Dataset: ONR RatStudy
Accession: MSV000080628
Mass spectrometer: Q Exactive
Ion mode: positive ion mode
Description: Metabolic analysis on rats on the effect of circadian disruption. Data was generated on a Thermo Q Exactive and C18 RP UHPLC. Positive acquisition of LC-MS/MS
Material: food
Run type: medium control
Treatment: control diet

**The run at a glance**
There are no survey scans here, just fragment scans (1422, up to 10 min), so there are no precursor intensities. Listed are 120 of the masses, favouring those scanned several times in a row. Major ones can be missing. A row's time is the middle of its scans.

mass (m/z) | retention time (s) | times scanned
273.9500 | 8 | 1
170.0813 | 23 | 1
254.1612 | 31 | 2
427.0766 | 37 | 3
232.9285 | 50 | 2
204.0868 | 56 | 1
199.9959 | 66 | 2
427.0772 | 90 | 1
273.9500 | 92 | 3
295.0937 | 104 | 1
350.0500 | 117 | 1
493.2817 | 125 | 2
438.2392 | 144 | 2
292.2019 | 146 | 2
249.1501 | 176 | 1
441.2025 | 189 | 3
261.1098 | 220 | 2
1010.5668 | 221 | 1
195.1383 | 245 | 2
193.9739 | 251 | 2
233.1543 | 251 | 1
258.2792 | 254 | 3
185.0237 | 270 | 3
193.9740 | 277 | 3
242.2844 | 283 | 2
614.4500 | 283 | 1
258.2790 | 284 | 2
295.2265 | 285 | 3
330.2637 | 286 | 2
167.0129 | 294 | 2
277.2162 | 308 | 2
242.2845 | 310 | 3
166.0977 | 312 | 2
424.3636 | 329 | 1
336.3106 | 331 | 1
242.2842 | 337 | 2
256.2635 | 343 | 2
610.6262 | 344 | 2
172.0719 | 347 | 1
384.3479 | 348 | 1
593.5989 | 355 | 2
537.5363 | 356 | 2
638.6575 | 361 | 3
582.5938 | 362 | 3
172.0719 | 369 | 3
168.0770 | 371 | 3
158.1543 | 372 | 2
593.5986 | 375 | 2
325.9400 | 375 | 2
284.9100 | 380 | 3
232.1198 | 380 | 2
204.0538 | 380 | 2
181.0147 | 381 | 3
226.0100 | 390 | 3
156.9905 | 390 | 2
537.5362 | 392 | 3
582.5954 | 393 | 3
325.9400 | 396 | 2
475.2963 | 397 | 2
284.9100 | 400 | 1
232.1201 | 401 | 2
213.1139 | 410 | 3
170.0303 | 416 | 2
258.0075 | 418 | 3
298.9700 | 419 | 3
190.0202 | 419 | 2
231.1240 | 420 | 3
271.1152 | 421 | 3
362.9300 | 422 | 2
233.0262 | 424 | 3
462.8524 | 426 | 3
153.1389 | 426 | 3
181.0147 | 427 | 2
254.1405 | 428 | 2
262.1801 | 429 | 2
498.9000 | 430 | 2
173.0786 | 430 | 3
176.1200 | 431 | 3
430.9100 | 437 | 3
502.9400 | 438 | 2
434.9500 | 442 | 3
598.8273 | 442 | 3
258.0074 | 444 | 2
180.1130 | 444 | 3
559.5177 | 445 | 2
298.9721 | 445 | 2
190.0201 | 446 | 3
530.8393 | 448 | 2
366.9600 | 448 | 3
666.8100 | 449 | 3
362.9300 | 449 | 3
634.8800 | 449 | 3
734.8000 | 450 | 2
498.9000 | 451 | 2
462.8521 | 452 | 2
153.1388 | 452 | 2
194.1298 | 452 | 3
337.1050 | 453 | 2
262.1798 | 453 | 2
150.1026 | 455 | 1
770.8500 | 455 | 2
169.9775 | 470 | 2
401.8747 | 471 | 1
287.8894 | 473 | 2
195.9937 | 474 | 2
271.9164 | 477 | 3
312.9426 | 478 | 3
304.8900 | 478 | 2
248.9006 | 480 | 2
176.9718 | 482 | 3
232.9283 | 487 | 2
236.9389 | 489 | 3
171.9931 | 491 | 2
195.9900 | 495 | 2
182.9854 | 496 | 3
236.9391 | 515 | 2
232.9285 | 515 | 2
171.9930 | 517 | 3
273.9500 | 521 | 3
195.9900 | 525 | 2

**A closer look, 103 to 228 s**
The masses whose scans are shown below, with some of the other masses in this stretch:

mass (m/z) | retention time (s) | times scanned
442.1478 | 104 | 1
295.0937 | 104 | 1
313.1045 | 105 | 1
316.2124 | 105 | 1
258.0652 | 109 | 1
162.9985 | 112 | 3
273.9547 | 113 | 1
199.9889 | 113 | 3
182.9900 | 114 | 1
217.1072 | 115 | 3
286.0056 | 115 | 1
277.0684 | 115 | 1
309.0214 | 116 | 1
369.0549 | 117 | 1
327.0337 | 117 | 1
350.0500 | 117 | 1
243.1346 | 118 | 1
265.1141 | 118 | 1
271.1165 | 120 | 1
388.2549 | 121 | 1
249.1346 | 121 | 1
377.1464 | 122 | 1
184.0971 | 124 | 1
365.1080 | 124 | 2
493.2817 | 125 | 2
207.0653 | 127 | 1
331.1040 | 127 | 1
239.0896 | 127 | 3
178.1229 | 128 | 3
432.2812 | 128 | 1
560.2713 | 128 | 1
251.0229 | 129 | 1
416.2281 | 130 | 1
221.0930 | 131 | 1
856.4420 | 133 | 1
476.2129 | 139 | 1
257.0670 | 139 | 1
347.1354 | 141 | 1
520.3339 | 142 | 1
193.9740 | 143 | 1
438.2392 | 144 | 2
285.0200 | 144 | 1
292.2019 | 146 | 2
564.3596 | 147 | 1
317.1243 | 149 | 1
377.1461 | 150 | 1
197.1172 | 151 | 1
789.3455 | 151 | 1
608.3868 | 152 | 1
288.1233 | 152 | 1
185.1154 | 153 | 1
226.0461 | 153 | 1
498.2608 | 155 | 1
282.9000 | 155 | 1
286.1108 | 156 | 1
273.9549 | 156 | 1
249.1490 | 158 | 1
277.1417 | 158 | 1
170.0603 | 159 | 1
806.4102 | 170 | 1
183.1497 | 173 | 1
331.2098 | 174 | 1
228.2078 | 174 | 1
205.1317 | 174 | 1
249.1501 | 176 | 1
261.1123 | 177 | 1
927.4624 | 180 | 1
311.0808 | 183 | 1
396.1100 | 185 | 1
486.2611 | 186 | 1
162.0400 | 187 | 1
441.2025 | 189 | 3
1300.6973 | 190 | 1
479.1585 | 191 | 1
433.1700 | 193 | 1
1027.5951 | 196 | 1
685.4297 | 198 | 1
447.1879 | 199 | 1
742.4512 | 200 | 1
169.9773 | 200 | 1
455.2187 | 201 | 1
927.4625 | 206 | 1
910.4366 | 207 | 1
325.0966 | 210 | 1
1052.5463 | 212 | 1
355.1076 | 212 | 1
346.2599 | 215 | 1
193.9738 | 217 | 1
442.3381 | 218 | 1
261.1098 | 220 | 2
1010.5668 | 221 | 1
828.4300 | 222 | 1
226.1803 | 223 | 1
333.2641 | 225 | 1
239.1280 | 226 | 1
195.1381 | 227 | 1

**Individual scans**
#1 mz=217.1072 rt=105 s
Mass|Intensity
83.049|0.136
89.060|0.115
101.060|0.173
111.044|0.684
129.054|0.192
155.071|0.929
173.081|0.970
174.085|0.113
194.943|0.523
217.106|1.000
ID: Tentatively Lactone G (AA-DEG), O=C1CCCCC(=O)OCCOCCO1 or a related isomer (C10H16O5, [M+H]+).
Annotated peaks:
217.106: C10H17O5+ precursor
173.081: C8H13O4+ loss of C2H4O
155.071: C8H11O3+ loss of C2H6O2
129.054: C6H9O3+ loss of C4H8O2
111.044: C6H7O2+
101.060: C5H9O2+
89.060: C4H9O2+
83.049: C5H7O+
Possible structures for C10H16O5 [M+H]+ (probability):
Lactone G (AA-DEG), O=C1CCCCC(=O)OCCOCCO1, p=0.38
not listed, p=0.62

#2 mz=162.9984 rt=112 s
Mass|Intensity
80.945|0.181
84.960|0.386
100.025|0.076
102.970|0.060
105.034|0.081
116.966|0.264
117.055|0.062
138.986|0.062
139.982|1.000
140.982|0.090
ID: Likely inorganic or metal-containing ion. A better scan would help confirm this.

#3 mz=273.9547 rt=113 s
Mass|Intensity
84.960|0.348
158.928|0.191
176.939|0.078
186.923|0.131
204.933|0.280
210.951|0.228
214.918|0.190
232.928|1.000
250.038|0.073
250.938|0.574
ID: Likely inorganic or metal-containing ion.

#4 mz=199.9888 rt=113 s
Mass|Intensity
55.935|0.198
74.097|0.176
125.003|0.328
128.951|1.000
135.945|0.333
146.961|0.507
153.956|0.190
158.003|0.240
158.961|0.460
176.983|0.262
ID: Likely inorganic or metal-containing ion.

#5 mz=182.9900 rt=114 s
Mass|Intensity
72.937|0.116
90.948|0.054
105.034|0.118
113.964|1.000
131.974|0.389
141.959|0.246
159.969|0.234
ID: Likely inorganic or metal-containing ion.

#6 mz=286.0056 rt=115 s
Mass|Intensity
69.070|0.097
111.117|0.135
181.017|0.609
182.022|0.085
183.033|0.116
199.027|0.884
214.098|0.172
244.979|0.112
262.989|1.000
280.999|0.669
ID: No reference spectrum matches. No confident formula. Low-mass fragments fit 69.070 C5H9+.

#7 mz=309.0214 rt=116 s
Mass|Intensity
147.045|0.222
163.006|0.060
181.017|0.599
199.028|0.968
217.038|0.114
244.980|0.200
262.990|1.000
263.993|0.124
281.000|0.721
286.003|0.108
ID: Reads as calcium adduct ion (CaC11H13N2O4S+).

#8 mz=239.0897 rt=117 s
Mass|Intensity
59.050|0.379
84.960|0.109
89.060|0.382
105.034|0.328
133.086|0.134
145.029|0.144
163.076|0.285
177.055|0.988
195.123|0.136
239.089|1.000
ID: The ion is C10H16NaO5+. Another ion of the same compound would help confirm this.
Annotated peaks:
239.089: C10H16NaO5+ precursor
163.076: C10H11O2+
133.086: C6H13O3+
105.034: C7H5O+
89.060: C4H9O2+
59.050: C3H7O+

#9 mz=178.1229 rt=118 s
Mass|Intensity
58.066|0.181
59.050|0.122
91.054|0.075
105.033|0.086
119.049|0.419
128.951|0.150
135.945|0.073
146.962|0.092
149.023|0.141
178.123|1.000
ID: [M]+ of C11H16NO; best candidate, uncertain: trimethyl(phenacyl)azanium, C[N+](C)(C)CC(=O)c1ccccc1.
Annotated peaks:
178.123: C11H16NO+ precursor
119.049: C8H7O+ loss of C3H9N
105.033: C7H5O+ loss of C4H11N
91.054: C7H7+ loss of C4H9NO
59.050: C3H7O+
58.066: C3H8N+
Possible structures for C11H16NO [M]+ (probability):
trimethyl(phenacyl)azanium, C[N+](C)(C)CC(=O)c1ccccc1, p=0.62
not listed, p=0.38

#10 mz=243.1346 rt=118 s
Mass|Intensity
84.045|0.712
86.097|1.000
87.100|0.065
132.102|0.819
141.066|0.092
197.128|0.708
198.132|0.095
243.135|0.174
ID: Level 3: related to the [M+H]+ ion of Pyroglutamylvaline, CC(C)C(NC(=O)C1CCC(=O)N1)C(=O)O, with +CH2 (+14.0157 Da). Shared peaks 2, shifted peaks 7. That gives C11H18N2O4 ([M+H]+). Probably one more CH2 (methylated form or homolog); the site is not known. Treat the relationship as a lead only.
Annotated peaks:
243.135: C11H19N2O4+ precursor
197.128: C10H17N2O2+ loss of CH2O2
132.102: C6H14NO2+
86.097: C5H12N+
84.045: C4H6NO+

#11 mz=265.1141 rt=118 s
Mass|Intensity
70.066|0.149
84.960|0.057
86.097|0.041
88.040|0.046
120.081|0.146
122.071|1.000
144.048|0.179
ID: The ion is C12H17N4OS+.
Annotated peaks:
144.048: C6H10NOS+
122.071: C6H8N3+
120.081: C8H10N+
86.097: C5H12N+
70.066: C4H8N+

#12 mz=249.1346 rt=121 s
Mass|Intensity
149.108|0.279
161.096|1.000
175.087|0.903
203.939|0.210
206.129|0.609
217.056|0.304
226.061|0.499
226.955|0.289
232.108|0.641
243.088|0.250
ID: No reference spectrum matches. Candidate ion formulas, none certain: C12H17N4O2+ 0.88. The first would be C12H16N4O2 as [M+H]+. If C12H17N4O2+: fragment formulas: 232.108 C12H14N3O2+, 206.129 C11H16N3O+, 175.087 C10H11N2O+, 149.108 C9H13N2+. Losses from the precursor: NH3 to 232.108, HNCO to 206.129.

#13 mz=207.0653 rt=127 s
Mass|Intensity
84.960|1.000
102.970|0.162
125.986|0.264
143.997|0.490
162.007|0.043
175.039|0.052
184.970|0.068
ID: Reads as calcium adduct ion (CaC5H15N2O4+).

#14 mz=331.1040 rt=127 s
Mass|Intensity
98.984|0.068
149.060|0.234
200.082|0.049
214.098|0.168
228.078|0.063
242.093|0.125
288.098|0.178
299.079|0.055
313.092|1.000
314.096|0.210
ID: Likely formula C15H14N4O5 ([M+H]+, ion C15H15N4O5+).
Annotated peaks:
313.092: C15H13N4O4+ loss of H2O
299.079: C14H11N4O4+ loss of CH4O
288.098: C14H14N3O4+ loss of HNCO
242.093: C13H12N3O2+ loss of C2H3NO3
228.078: C12H10N3O2+
214.098: C12H12N3O+
200.082: C11H10N3O+
149.060: C9H9O2+

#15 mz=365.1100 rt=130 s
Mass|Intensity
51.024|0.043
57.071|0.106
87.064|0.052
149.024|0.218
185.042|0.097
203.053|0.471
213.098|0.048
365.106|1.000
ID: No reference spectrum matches. Candidate ion formulas, none certain: C15H17N4O7+ 0.36. Low-mass fragments fit 57.071 C4H9+, 51.024 C4H3+.

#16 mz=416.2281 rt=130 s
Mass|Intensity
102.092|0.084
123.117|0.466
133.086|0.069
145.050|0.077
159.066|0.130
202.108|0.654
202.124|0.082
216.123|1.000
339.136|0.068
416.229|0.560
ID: Likely formula C20H33NO8 ([M+H]+, ion C20H34NO8+).
Annotated peaks:
416.229: C20H34NO8+ precursor
216.123: C10H18NO4+
202.124: C13H16NO+
202.108: C9H16NO4+
159.066: C7H11O4+
145.050: C6H9O4+
133.086: C6H13O3+
123.117: C9H15+
102.092: C5H12NO+

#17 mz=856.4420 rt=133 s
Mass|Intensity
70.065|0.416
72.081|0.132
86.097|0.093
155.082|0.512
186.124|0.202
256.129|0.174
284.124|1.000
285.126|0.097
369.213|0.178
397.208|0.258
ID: Likely formula C37H61N9O14 ([M+H]+, ion C37H62N9O14+).
Annotated peaks:
186.124: C8H16N3O2+
155.082: C7H11N2O2+
86.097: C5H12N+
72.081: C4H10N+
70.065: C4H8N+

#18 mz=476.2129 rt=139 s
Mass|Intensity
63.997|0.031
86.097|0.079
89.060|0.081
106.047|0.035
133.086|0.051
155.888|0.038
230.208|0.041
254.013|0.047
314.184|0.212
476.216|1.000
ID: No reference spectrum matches. No confident formula. Low-mass fragments fit 89.060 C4H9O2+, 86.097 C5H12N+. Often a marker: 89.060 (polyethylene glycol unit), 86.097 (leucine or isoleucine immonium); isomers are possible.

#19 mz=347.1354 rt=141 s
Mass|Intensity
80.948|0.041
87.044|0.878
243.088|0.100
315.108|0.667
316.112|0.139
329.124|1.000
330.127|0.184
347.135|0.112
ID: Likely formula C16H18N4O5 ([M+H]+, ion C16H19N4O5+).
Annotated peaks:
347.135: C16H19N4O5+ precursor
329.124: C16H17N4O4+ loss of H2O
315.108: C15H15N4O4+ loss of CH4O
243.088: C12H11N4O2+
87.044: C4H7O2+

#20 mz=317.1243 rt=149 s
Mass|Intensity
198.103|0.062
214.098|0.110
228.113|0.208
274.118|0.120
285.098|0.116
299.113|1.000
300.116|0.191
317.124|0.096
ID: Likely formula C15H16N4O4 ([M+H]+, ion C15H17N4O4+).
Annotated peaks:
317.124: C15H17N4O4+ precursor
299.113: C15H15N4O3+ loss of H2O
285.098: C14H13N4O3+ loss of CH4O
274.118: C14H16N3O3+ loss of HNCO
228.113: C13H14N3O+ loss of C2H3NO3
214.098: C12H12N3O+
198.103: C12H12N3+

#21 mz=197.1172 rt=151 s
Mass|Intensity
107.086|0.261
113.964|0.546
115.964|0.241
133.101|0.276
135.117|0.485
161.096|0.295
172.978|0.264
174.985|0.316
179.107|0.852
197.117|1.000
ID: [M+H]+ of C11H16O3; best candidate, uncertain: Loliolide, CC1(C)CC(O)CC2(C)OC(=O)C=C12.

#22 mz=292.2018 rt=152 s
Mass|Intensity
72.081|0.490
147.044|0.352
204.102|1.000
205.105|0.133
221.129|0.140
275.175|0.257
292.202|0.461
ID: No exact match. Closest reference: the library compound, NCCCCNCCCNC(=O)C=Cc1ccccc1 ([M+H]+ 276.2070), shifted by +15.9949 (+O). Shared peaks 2, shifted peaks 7. Ion C16H26N3O2+, neutral C16H25N3O2. Suggests an extra oxygen (hydroxylated or oxidized form).
Annotated peaks:
292.202: C16H26N3O2+ precursor
275.175: C16H23N2O2+ loss of NH3
221.129: C12H17N2O2+ loss of C4H9N
204.102: C12H14NO2+ loss of C4H12N2
147.044: C9H7O2+
72.081: C4H10N+

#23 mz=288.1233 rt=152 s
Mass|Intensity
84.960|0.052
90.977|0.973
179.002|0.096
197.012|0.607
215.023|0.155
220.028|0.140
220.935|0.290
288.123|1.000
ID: Ion formula probably C16H18NO4+. Another ion of the same compound would help confirm this. Much of the strong signal is not assigned to this ion.

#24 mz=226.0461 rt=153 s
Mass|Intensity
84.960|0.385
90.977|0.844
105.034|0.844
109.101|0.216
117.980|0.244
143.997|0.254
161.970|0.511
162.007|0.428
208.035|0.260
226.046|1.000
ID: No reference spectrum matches. No confident formula. Losses from the precursor: H2O to 208.035.

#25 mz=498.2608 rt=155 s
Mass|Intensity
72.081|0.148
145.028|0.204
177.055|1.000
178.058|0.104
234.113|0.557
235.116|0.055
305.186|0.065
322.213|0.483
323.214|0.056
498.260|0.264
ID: Putatively Di-feruloyl-spermidine (C27H35N3O6, [M+H]+): COc1cc(C=CC(=O)NCCCCNCCCNC(=O)C=Cc2ccc(O)c(OC)c2)ccc1O.
Annotated peaks:
498.260: C27H36N3O6+ precursor
322.213: C17H28N3O3+
305.186: C17H25N2O3+
234.113: C13H16NO3+ (*CCCNC(=O)C=Cc1ccc(O)c(OC)c1)
177.055: C10H9O3+ feruloyl acylium
145.028: C9H5O2+

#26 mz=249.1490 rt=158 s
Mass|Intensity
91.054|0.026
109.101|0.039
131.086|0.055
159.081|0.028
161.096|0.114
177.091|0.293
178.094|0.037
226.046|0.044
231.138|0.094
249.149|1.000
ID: The ion is C15H21O3+.
Annotated peaks:
249.149: C15H21O3+ precursor
231.138: C15H19O2+ loss of H2O
177.091: C11H13O2+ loss of C4H8O
161.096: C11H13O+ loss of C4H8O2
159.081: C11H11O+ loss of C4H10O2
131.086: C10H11+
109.101: C8H13+
91.054: C7H7+

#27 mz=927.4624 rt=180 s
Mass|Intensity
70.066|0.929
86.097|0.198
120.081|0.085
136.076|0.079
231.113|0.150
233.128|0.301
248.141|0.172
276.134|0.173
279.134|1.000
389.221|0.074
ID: Likely formula C48H62N8O11 ([M+H]+, ion C48H63N8O11+).
Annotated peaks:
276.134: C14H18N3O3+
248.141: C13H18N3O2+
233.128: C13H17N2O2+
231.113: C13H15N2O2+
136.076: C8H10NO+
120.081: C8H10N+
86.097: C5H12N+
70.066: C4H8N+

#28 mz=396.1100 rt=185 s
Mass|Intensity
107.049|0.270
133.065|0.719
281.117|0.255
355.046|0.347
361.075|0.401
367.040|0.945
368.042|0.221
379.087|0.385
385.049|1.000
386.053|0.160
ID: Ion formula probably C18H22NO7S+. Much of the strong signal is not assigned to this ion.

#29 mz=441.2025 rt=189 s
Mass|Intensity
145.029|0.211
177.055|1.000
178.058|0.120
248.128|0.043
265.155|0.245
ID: C24H28N2O6, seen as [M+H]+. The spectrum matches Diferuloyl putrescine, COc1cc(C=CC(=O)NCCCCNC(=O)C=Cc2ccc(O)c(OC)c2)ccc1O (MSI level 2).
Annotated peaks:
265.155: C14H21N2O3+ (*NCCCCNC(=O)C=Cc1ccc(O)c(OC)c1)
248.128: C14H18NO3+ (*CCCCNC(=O)C=Cc1ccc(O)c(OC)c1)
177.055: C10H9O3+ feruloyl acylium
145.029: C9H5O2+

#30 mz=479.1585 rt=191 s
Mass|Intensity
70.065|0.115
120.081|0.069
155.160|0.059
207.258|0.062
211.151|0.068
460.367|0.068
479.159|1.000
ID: Elutes with scan 29, and together they fit one molecule, C24H28N2O6, as [M+H]+ there and [M+K]+ here. The ion is then C24H28KN2O6+.

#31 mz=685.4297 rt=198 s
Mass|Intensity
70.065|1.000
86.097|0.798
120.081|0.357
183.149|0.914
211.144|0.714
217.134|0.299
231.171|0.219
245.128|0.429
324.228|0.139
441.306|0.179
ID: Likely formula C36H56N6O7 ([M+H]+, ion C36H57N6O7+).
Annotated peaks:
324.228: C17H30N3O3+
245.128: C14H17N2O2+
231.171: C11H23N2O3+
217.134: C13H17N2O+
211.144: C11H19N2O2+
183.149: C10H19N2O+
120.081: C8H10N+
86.097: C5H12N+
70.065: C4H8N+

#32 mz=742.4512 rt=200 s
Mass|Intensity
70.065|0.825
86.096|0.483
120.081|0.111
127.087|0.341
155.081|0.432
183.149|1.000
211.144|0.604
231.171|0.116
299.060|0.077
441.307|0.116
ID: Likely formula C38H59N7O8 ([M+H]+, ion C38H60N7O8+). Class: Polypeptides.
Annotated peaks:
441.307: C22H41N4O5+
231.171: C11H23N2O3+
211.144: C11H19N2O2+
183.149: C10H19N2O+
155.081: C7H11N2O2+
127.087: C6H11N2O+
120.081: C8H10N+
86.096: C5H12N+
70.065: C4H8N+
Possible structures for C38H59N7O8 [M+H]+ (probability):
CCC(C)C(NC(=O)C(NC(=O)C1CCCN1C(=O)C(Cc1ccccc1)NC(=O)C1CCCN1C(=O)CN)C(C)CC)C(=O)NC(C(=O)O)C(C)C, p=0.48
CCC(C)C(NC(=O)C1CCCN1C(=O)C(Cc1ccccc1)NC(=O)C1CCCN1C(=O)CN)C(=O)NC(CC(C)C)C(=O)NC(C(=O)O)C(C)C, p=0.12
not listed, p=0.40

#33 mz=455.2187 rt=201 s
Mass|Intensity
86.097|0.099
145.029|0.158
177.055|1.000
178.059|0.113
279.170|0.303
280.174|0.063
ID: Likely formula C25H30N2O6 ([M+H]+, ion C25H31N2O6+).
Annotated peaks:
279.170: C15H23N2O3+
177.055: C10H9O3+
145.029: C9H5O2+
86.097: C5H12N+
Possible structures for C25H30N2O6 [M+H]+ (probability):
COc1cc(C=CC(=O)NCCCCCNC(=O)C=Cc2ccc(O)c(OC)c2)ccc1O (in silico), p=0.21
not listed, p=0.79

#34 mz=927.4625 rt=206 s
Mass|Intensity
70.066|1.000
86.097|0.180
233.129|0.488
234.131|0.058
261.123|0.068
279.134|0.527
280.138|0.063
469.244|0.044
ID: The ion is C48H63N8O11+.
Annotated peaks:
261.123: C14H17N2O3+
233.129: C13H17N2O2+
86.097: C5H12N+
70.066: C4H8N+

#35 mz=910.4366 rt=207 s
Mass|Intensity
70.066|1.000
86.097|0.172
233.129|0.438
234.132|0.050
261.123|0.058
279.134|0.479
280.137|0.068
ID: The ion is C48H60N7O11+. Another ion of the same compound would help confirm this.
Annotated peaks:
261.123: C14H17N2O3+
233.129: C13H17N2O2+
86.097: C5H12N+
70.066: C4H8N+

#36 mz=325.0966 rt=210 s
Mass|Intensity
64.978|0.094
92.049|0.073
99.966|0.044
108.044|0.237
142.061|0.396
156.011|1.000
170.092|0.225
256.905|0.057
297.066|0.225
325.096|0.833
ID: Likely formula C13H16N4O4S ([M+H]+, ion C13H17N4O4S+).
Annotated peaks:
325.096: C13H17N4O4S+ precursor
297.066: C11H13N4O4S+ loss of C2H4
170.092: C7H12N3O2+
156.011: C6H6NO2S+
142.061: C5H8N3O2+
108.044: C6H6NO+
92.049: C6H6N+
Possible structures for C13H16N4O4S [M+H]+ (probability):
CCOc1nc(NS(=O)(=O)c2ccc(N)cc2)cc(OC)n1 (in silico), p=0.09
CCOc1cc(NS(=O)(=O)c2ccc(N)cc2)nc(OC)n1 (in silico), p=0.05
CCOc1cc(OC)nc(NS(=O)(=O)c2ccc(N)cc2)n1 (in silico), p=0.03
not listed, p=0.83

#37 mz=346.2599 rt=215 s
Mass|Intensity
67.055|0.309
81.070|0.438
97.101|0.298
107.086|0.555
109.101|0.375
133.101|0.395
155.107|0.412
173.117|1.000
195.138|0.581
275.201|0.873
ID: Likely formula C18H32O5 ([M+NH4]+, ion C18H36NO5+).
Annotated peaks:
275.201: C18H27O2+
173.117: C9H17O3+
155.107: C9H15O2+
133.101: C10H13+
109.101: C8H13+
107.086: C8H11+
97.101: C7H13+
81.070: C6H9+
67.055: C5H7+

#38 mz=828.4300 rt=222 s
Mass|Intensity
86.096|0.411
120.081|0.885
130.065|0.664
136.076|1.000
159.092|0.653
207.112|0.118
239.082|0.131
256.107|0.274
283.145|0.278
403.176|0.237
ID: The ion is C44H58N7O9+.
Annotated peaks:
283.145: C17H19N2O2+
256.107: C14H14N3O2+
239.082: C14H11N2O2+
207.112: C11H15N2O2+
159.092: C10H11N2+
136.076: C8H10NO+
130.065: C9H8N+
120.081: C8H10N+
86.096: C5H12N+

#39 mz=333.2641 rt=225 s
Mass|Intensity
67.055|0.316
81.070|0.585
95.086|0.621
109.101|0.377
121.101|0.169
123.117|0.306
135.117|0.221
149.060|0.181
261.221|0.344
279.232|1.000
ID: Likely formula C18H36O5 ([M+H]+, ion C18H37O5+). Class: Fatty Acyls.
Annotated peaks:
279.232: C18H31O2+ loss of 3 H2O
261.221: C18H29O+
135.117: C10H15+
123.117: C9H15+
121.101: C9H13+
109.101: C8H13+
95.086: C7H11+
81.070: C6H9+
67.055: C5H7+

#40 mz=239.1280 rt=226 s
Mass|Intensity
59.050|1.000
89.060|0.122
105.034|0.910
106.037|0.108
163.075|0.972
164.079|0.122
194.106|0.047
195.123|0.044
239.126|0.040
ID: Likely formula C13H18O4 ([M+H]+, ion C13H19O4+).
Annotated peaks:
239.126: C13H19O4+ precursor
163.075: C10H11O2+ loss of C3H8O2
105.034: C7H5O+
89.060: C4H9O2+
59.050: C3H7O+
Possible structures for C13H18O4 [M+H]+ (probability):
2-[2-(2-methoxyethoxy)ethoxy]-1-phenylethanone, COCCOCCOCC(=O)c1ccccc1, p=0.14
1-(2-hydroxypropoxy)propan-2-yl benzoate, CC(O)COCC(C)OC(=O)c1ccccc1, p=0.09
not listed, p=0.77

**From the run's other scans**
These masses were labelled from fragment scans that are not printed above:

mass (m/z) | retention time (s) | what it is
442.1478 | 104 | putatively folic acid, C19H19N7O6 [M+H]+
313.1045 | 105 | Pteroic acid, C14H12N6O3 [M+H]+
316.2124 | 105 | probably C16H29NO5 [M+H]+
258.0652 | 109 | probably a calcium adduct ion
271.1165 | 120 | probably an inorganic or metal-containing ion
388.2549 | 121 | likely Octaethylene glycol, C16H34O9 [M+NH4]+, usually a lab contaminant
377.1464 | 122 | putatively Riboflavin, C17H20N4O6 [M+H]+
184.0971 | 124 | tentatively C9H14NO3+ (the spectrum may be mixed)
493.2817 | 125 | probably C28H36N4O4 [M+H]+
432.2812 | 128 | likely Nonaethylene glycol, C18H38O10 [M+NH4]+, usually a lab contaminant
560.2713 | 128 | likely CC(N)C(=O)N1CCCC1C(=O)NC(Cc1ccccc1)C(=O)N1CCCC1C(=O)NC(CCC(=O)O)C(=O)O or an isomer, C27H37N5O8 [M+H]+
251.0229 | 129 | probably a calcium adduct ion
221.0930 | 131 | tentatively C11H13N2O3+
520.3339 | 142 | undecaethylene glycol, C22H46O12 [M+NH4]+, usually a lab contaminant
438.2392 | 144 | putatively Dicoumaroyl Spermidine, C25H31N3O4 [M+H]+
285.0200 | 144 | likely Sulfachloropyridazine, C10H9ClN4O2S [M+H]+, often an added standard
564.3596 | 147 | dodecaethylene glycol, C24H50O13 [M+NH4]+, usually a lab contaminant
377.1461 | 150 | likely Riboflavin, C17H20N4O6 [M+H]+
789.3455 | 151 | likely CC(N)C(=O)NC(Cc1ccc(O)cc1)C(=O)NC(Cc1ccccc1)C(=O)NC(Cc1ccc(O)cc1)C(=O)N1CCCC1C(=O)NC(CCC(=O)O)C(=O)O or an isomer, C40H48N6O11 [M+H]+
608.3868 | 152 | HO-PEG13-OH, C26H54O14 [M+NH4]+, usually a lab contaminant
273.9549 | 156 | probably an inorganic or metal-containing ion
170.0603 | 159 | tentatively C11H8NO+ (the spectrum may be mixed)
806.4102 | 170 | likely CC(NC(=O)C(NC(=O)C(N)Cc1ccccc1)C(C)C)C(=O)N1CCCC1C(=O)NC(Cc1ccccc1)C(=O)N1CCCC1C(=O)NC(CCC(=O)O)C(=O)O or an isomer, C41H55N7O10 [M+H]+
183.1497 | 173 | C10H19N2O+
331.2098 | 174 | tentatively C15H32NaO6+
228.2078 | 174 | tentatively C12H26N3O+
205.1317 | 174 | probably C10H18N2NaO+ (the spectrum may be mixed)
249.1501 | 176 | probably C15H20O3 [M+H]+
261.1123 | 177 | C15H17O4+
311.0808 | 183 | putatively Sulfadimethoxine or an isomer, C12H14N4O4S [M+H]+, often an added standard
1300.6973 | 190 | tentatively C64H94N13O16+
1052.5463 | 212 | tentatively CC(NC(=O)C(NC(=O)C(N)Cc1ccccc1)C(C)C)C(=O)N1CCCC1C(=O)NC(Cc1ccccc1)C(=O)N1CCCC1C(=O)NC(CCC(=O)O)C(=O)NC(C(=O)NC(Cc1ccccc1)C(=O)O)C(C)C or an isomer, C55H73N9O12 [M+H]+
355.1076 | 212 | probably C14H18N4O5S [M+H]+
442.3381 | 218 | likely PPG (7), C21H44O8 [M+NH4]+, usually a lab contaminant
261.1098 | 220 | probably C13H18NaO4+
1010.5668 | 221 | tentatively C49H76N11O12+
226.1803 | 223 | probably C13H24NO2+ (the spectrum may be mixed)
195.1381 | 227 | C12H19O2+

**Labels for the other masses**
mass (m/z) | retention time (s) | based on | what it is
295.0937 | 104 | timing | probably [M+H-H2O]+ of the molecule that gives 313.1045 (Pteroic acid)
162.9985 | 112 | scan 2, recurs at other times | probably an inorganic or metal-containing ion (perhaps background, or a peak's tail)
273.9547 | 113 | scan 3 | probably an inorganic or metal-containing ion
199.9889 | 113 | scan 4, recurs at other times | probably an inorganic or metal-containing ion (perhaps background, or a peak's tail)
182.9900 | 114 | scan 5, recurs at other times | probably an inorganic or metal-containing ion (perhaps background, or a peak's tail)
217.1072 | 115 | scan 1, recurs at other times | tentatively Lactone G (AA-DEG) or an isomer, C10H16O5 [M+H]+, usually a lab contaminant (perhaps background, or a peak's tail)
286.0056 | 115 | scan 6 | no label
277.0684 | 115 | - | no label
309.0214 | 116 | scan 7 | probably a calcium adduct ion
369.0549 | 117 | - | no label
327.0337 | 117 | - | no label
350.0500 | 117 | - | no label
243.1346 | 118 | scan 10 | probably C11H18N2O4 [M+H]+
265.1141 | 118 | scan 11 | C12H17N4OS+
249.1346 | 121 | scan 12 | no label
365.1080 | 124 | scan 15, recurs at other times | no label (perhaps background, or a peak's tail)
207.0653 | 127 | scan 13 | probably a calcium adduct ion
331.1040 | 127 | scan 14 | probably C15H14N4O5 [M+H]+
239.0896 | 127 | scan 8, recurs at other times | probably C10H16NaO5+ (perhaps background, or a peak's tail)
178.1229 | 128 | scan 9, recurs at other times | tentatively trimethyl(phenacyl)azanium, C11H16NO [M]+ (perhaps background, or a peak's tail)
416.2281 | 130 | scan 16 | probably C20H33NO8 [M+H]+
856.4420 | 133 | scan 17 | probably C37H61N9O14 [M+H]+
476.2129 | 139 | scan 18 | no label
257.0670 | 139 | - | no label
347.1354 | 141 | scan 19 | probably C16H18N4O5 [M+H]+
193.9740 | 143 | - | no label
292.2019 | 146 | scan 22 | probably C16H25N3O2 [M+H]+
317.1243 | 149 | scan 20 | probably C15H16N4O4 [M+H]+
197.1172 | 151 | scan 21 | tentatively Loliolide, C11H16O3 [M+H]+
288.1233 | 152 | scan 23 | tentatively C16H18NO4+ (the spectrum may be mixed)
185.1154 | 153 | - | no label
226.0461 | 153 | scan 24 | no label
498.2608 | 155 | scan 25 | putatively Di-feruloyl-spermidine, C27H35N3O6 [M+H]+
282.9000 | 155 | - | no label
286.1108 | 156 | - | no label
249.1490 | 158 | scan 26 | C15H21O3+
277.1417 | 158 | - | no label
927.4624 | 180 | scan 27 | probably C48H62N8O11 [M+H]+
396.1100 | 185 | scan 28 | tentatively C18H22NO7S+ (the spectrum may be mixed)
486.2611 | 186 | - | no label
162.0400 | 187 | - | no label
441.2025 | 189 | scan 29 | putatively Diferuloyl putrescine, C24H28N2O6 [M+H]+
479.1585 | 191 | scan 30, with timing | probably [M+K]+ of the molecule that gives 441.2025 (putatively Diferuloyl putrescine)
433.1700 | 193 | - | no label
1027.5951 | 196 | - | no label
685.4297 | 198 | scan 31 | probably C36H56N6O7 [M+H]+
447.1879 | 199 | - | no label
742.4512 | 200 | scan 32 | probably C38H59N7O8 [M+H]+
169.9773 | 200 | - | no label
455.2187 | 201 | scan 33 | probably C25H30N2O6 [M+H]+
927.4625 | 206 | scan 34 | C48H63N8O11+
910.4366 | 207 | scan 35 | probably C48H60N7O11+
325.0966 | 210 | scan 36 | probably C13H16N4O4S [M+H]+
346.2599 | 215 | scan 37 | probably C18H32O5 [M+NH4]+
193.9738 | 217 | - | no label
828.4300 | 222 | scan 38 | C44H58N7O9+
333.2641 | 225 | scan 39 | probably C18H36O5 [M+H]+
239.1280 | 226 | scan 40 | probably C13H18O4 [M+H]+

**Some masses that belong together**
- At 105 s, 2 masses probably come from one molecule, Pteroic acid (C14H12N6O3): 313.1045 [M+H]+ and 295.0937 [M+H-H2O]+.
- At 189 s, 2 masses probably come from one molecule, putatively Diferuloyl putrescine (C24H28N2O6): 441.2025 [M+H]+ and 479.1585 [M+K]+.